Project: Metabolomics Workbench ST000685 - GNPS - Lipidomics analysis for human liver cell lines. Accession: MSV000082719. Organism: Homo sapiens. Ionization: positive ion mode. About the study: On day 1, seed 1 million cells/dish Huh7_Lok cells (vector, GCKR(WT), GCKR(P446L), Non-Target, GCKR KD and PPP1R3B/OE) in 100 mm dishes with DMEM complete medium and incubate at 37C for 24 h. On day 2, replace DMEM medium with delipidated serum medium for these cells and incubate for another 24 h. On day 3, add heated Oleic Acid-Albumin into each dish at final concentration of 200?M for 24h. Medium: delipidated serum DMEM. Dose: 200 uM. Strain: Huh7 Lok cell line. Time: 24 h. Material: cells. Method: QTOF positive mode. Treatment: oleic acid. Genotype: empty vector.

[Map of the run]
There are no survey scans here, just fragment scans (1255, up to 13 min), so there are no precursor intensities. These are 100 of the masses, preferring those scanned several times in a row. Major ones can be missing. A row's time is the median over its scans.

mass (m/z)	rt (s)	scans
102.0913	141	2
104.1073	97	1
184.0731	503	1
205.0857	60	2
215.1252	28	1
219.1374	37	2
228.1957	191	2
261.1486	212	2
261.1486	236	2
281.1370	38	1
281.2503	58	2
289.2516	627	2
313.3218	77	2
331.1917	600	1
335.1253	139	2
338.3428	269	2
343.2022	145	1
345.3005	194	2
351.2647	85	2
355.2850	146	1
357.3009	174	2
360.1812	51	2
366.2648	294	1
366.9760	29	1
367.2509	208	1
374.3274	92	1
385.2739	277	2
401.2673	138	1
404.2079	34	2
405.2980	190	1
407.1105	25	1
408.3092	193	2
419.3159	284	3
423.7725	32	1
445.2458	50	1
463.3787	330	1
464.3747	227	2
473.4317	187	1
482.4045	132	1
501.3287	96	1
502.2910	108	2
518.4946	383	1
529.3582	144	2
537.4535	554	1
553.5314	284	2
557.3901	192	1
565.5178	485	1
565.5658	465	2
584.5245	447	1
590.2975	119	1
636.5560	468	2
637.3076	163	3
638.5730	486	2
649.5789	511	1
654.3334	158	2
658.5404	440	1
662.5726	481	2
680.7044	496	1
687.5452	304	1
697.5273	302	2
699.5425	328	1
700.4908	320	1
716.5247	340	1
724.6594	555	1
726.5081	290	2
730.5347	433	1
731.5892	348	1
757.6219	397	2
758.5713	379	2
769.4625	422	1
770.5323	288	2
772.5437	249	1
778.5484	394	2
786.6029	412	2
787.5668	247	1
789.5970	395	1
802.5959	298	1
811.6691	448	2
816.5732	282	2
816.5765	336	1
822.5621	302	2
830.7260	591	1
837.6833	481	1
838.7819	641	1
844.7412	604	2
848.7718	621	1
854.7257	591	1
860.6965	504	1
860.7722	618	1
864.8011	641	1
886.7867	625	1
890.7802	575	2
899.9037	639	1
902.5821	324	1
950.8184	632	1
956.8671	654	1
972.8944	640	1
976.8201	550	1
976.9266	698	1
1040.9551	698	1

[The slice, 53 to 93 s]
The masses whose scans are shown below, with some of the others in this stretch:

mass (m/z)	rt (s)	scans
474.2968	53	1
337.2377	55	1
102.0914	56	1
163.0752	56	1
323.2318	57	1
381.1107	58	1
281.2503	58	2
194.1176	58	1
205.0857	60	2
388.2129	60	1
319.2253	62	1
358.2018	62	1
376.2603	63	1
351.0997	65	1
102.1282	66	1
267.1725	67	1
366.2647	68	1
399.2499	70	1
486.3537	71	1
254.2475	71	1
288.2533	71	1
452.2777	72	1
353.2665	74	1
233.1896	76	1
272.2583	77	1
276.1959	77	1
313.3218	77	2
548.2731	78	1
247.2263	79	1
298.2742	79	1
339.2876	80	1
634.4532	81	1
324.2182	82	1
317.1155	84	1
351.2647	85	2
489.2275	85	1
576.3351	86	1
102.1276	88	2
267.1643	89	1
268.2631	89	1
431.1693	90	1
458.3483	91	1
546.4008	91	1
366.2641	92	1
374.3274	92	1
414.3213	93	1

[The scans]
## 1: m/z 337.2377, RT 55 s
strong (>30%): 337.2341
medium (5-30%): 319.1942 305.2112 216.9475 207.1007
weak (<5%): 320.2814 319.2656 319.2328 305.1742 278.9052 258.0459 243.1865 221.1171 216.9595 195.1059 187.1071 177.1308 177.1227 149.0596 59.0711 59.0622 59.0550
Ion formula C20H33O4+; adduct and structure open.

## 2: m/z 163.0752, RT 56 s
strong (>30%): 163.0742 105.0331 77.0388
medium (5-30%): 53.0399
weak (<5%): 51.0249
Ion formula C10H11O2+; adduct and structure open. Estimated probability 1.00.
Annotated peaks:
- 163.0742 = C10H11O2+ (precursor)
- 105.0331 = C7H5O+
- 77.0388 = C6H5+
Possible structures (probability):
- Allyl benzoate, C=CCOC(=O)c1ccccc1 as [M+H]+, p=0.32
- Benzoylacetone, CC(=O)CC(=O)c1ccccc1 as [M+H]+, p=0.07
- cyclopropyl benzoate, O=C(OC1CC1)c1ccccc1 as [M+H]+, p=0.04
- 3-hydroxypropyl benzoate, O=C(OCCCO)c1ccccc1 as [M+H-H2O]+, p=0.03
- 2-hydroxypropyl benzoate, CC(O)COC(=O)c1ccccc1 as [M+H-H2O]+, p=0.03
- none of these, p=0.51

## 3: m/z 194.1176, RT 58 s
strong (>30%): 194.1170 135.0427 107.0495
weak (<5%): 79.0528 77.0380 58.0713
Ion formula C11H16NO2+; adduct and structure open. Estimated probability 1.00.
Annotated peaks:
- 194.1170 = C11H16NO2+ (precursor)
- 135.0427 = C8H7O2+
- 107.0495 = C7H7O+

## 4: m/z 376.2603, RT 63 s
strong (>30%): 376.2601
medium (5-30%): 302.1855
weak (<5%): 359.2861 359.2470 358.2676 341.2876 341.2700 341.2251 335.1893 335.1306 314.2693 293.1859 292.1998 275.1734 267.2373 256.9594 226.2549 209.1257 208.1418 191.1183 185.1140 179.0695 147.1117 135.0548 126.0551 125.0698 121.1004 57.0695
Ion formula probably C21H34N3O3+. The call may need more than this one scan. Estimated probability 0.71.
Annotated peaks:
- 376.2601 = C21H34N3O3+ (precursor)
- 302.1855 = C17H24N3O2+
- 293.1859 = C16H25N2O3+
- 292.1998 = C16H26N3O2+
- 275.1734 = C16H23N2O2+
- 191.1183 = C11H15N2O+
- 179.0695 = C10H11O3+
- 147.1117 = C6H15N2O2+
- 135.0548 = C7H7N2O+
- 126.0551 = C6H8NO2+
- 125.0698 = C6H9N2O+
- 121.1004 = C9H13+
- 57.0695 = C4H9+
Possible structures for C21H33N3O3 [M+H]+ (probability):
- CC(C)(C)C(=O)Nc1cc(NC(=O)C(C)(C)C)cc(NC(=O)C(C)(C)C)c1, p=0.28
- CC(C)CC(=O)N1CCC(Oc2nc(C(C)C)nc3c2CCOCC3)CC1, p=0.06
- none of these, p=0.66

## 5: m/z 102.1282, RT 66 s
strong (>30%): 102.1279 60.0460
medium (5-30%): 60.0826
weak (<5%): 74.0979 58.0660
Ion formula probably C6H16N+. Much of the strong signal is not assigned to this ion.

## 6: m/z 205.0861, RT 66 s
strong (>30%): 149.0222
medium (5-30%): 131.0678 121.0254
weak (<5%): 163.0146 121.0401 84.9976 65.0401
Likely Monobutyl phthalate, CCCCOC(=O)c1ccccc1C(=O)O (C12H14O4, [M+H-H2O]+). Estimated probability 0.74. Class: Benzene and substituted derivatives. A better scan would help confirm this.
Annotated peaks:
- 149.0222 = C8H5O3+
Possible structures for C12H14O4 [M+H-H2O]+ (probability):
- Monobutyl phthalate, CCCCOC(=O)c1ccccc1C(=O)O, p=0.74
- none of these, p=0.26

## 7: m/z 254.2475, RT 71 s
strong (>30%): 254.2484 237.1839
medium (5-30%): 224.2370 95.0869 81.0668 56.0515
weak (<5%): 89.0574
Ion formula probably C16H32NO+.

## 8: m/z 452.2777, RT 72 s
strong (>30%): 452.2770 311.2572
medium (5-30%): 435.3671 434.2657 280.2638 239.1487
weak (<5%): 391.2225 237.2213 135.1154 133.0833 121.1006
Lipid: LPE 16:1 (C21H42NO7P, [M+H]+).
Annotated peaks:
- 452.2770 = C21H43NO7P+ (precursor)
- 434.2657 = C21H41NO6P+
- 311.2572 = C19H35O3+
- 280.2638 = C18H34NO+

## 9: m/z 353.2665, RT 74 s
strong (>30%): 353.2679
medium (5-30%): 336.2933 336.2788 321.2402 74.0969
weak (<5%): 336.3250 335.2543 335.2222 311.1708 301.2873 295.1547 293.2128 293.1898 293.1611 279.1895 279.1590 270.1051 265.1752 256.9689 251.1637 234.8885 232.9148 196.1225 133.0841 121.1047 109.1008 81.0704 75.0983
Precursor loses H2O to 335.2543, CH4O to 321.2402. Fragments with one fitting formula: 109.1008 C8H13+, 81.0704 C6H9+, 74.0969 C4H12N+.

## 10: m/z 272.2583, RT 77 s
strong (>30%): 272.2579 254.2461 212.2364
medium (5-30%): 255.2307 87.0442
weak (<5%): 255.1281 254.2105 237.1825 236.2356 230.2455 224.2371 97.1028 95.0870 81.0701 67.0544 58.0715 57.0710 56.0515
C16H34NO2+; most likely C16H33NO2 as [M+H]+. No structure assigned. Estimated probability 0.92.
Annotated peaks:
- 272.2579 = C16H34NO2+ (precursor)
- 255.2307 = C16H31O2+
- 254.2461 = C16H32NO+
- 236.2356 = C16H30N+
- 224.2371 = C15H30N+
- 212.2364 = C14H30N+
- 87.0442 = C4H7O2+
Possible structures for C16H33NO2 [M+H]+ (probability):
- CCCCCCCCCCCCNCCOC(C)=O (in silico), p=0.13
- none of these, p=0.87

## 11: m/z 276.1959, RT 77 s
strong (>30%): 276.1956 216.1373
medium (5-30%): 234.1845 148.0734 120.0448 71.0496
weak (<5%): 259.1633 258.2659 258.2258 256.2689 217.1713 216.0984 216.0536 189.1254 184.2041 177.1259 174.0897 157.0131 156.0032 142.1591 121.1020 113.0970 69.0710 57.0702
Ion formula C17H26NO2+; adduct and structure open. Estimated probability 0.91.
Annotated peaks:
- 276.1956 = C17H26NO2+ (precursor)
- 234.1845 = C15H24NO+
- 216.1373 = C14H18NO+
- 120.0448 = C7H6NO+
- 113.0970 = C7H13O+
- 71.0496 = C4H7O+

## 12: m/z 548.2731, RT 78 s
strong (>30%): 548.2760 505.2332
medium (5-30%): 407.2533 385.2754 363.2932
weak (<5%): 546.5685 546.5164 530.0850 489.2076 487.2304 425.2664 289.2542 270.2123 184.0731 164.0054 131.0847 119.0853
Ion formula C27H44NNaO7P+; adduct and structure open. Estimated probability 0.98. Class: Glycerophospholipids.
Annotated peaks:
- 548.2760 = C27H44NNaO7P+ (precursor)
- 505.2332 = C25H39NaO7P+
- 385.2754 = C25H37O3+
- 363.2932 = C26H37N+•

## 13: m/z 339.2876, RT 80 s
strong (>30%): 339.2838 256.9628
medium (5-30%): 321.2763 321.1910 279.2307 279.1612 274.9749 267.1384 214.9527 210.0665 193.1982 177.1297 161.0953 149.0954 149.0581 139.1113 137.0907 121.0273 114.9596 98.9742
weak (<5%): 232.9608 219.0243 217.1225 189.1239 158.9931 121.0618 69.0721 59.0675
Precursor loses H2O to 321.2763.

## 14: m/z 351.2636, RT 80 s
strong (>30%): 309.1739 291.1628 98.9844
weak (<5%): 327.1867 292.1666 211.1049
Ion formula probably C18H40O4P+. A better scan would help confirm this. Much of the strong signal is not assigned to this ion.

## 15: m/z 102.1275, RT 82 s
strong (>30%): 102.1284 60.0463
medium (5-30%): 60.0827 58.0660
Ion formula probably C6H16N+.

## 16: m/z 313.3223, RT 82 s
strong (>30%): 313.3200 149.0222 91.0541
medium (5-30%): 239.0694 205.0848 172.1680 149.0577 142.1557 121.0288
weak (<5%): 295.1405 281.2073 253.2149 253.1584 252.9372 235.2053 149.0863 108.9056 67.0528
Ion formula probably C19H41N2O+. A better scan would help confirm this.

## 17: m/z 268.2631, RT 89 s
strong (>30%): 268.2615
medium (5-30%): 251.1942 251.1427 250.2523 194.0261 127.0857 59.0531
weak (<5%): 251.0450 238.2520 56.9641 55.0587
Ion formula probably C17H34NO+.

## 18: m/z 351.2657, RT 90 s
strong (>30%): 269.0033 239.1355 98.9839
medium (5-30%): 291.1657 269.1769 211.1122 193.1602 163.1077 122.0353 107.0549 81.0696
Ion formula C18H40O4P+; adduct and structure open. A better scan would help confirm this.

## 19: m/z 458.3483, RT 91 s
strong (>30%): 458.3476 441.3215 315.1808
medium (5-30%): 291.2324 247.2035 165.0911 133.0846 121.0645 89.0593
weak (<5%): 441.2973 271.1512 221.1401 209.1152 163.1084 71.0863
C25H48NO6+; most likely C25H44O6 as [M+NH4]+. No structure assigned. Estimated probability 0.99. Class: Benzene and substituted derivatives.
Annotated peaks:
- 458.3476 = C25H48NO6+ (precursor)
- 441.3215 = C25H45O6+
- 315.1808 = C16H27O6+
- 247.2035 = C17H27O+
- 165.0911 = C10H13O2+
- 121.0645 = C8H9O+
Possible structures for C25H44O6 [M+NH4]+ (probability):
- CCCCCCC(C)(C)c1ccc(OCCOCCOCCOCCOCCO)cc1, p=0.50
- CCCCCCCCCc1ccc(OCCOCCOCCOCCOCCO)cc1, p=0.06
- CCC(C)CCC(CC)c1ccc(OCCOCCOCCOCCOCCO)cc1, p=0.04
- CCCCCC(C)(CC)c1ccc(OCCOCCOCCOCCOCCO)cc1, p=0.04
- none of these, p=0.36

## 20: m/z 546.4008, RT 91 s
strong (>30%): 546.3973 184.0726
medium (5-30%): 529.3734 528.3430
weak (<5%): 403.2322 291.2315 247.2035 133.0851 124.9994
Precursor loses NH3 to 529.3734.

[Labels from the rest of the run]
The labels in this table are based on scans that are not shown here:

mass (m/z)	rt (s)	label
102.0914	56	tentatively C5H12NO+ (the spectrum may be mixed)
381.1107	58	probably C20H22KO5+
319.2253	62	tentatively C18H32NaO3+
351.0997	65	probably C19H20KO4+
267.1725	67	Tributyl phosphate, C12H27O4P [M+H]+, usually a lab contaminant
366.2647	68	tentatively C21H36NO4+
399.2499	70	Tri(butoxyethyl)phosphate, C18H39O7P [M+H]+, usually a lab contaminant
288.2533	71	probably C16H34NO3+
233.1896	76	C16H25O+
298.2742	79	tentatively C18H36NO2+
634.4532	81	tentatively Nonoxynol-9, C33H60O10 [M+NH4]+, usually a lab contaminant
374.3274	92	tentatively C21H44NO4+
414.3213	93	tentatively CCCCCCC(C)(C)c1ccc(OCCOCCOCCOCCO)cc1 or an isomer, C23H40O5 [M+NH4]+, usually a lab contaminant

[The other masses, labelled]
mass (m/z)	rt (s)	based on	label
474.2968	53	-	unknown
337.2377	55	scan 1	probably C20H33O4+
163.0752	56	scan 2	C10H11O2+
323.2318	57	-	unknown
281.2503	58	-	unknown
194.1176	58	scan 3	C11H16NO2+
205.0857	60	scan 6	likely Monobutyl phthalate, C12H14O4 [M+H-H2O]+, usually a lab contaminant
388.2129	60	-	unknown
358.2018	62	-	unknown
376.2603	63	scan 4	tentatively C21H34N3O3+
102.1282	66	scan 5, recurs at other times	tentatively C6H16N+ (the spectrum may be mixed) (perhaps background, or a peak's tail)
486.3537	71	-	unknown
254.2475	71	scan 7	tentatively C16H32NO+
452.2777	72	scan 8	LPE 16:1, C21H42NO7P [M+H]+
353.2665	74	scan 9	unknown
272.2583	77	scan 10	probably C16H33NO2 [M+H]+
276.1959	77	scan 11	C17H26NO2+
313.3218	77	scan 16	tentatively C19H41N2O+
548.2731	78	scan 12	C27H44NNaO7P+
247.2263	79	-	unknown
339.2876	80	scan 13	unknown
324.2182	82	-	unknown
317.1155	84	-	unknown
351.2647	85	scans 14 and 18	tentatively C18H40O4P+ (the spectrum may be mixed)
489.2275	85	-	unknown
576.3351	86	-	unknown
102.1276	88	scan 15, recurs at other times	tentatively C6H16N+ (perhaps background, or a peak's tail)
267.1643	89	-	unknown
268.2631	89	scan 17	tentatively C17H34NO+
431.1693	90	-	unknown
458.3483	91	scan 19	probably C25H44O6 [M+NH4]+
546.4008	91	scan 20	unknown
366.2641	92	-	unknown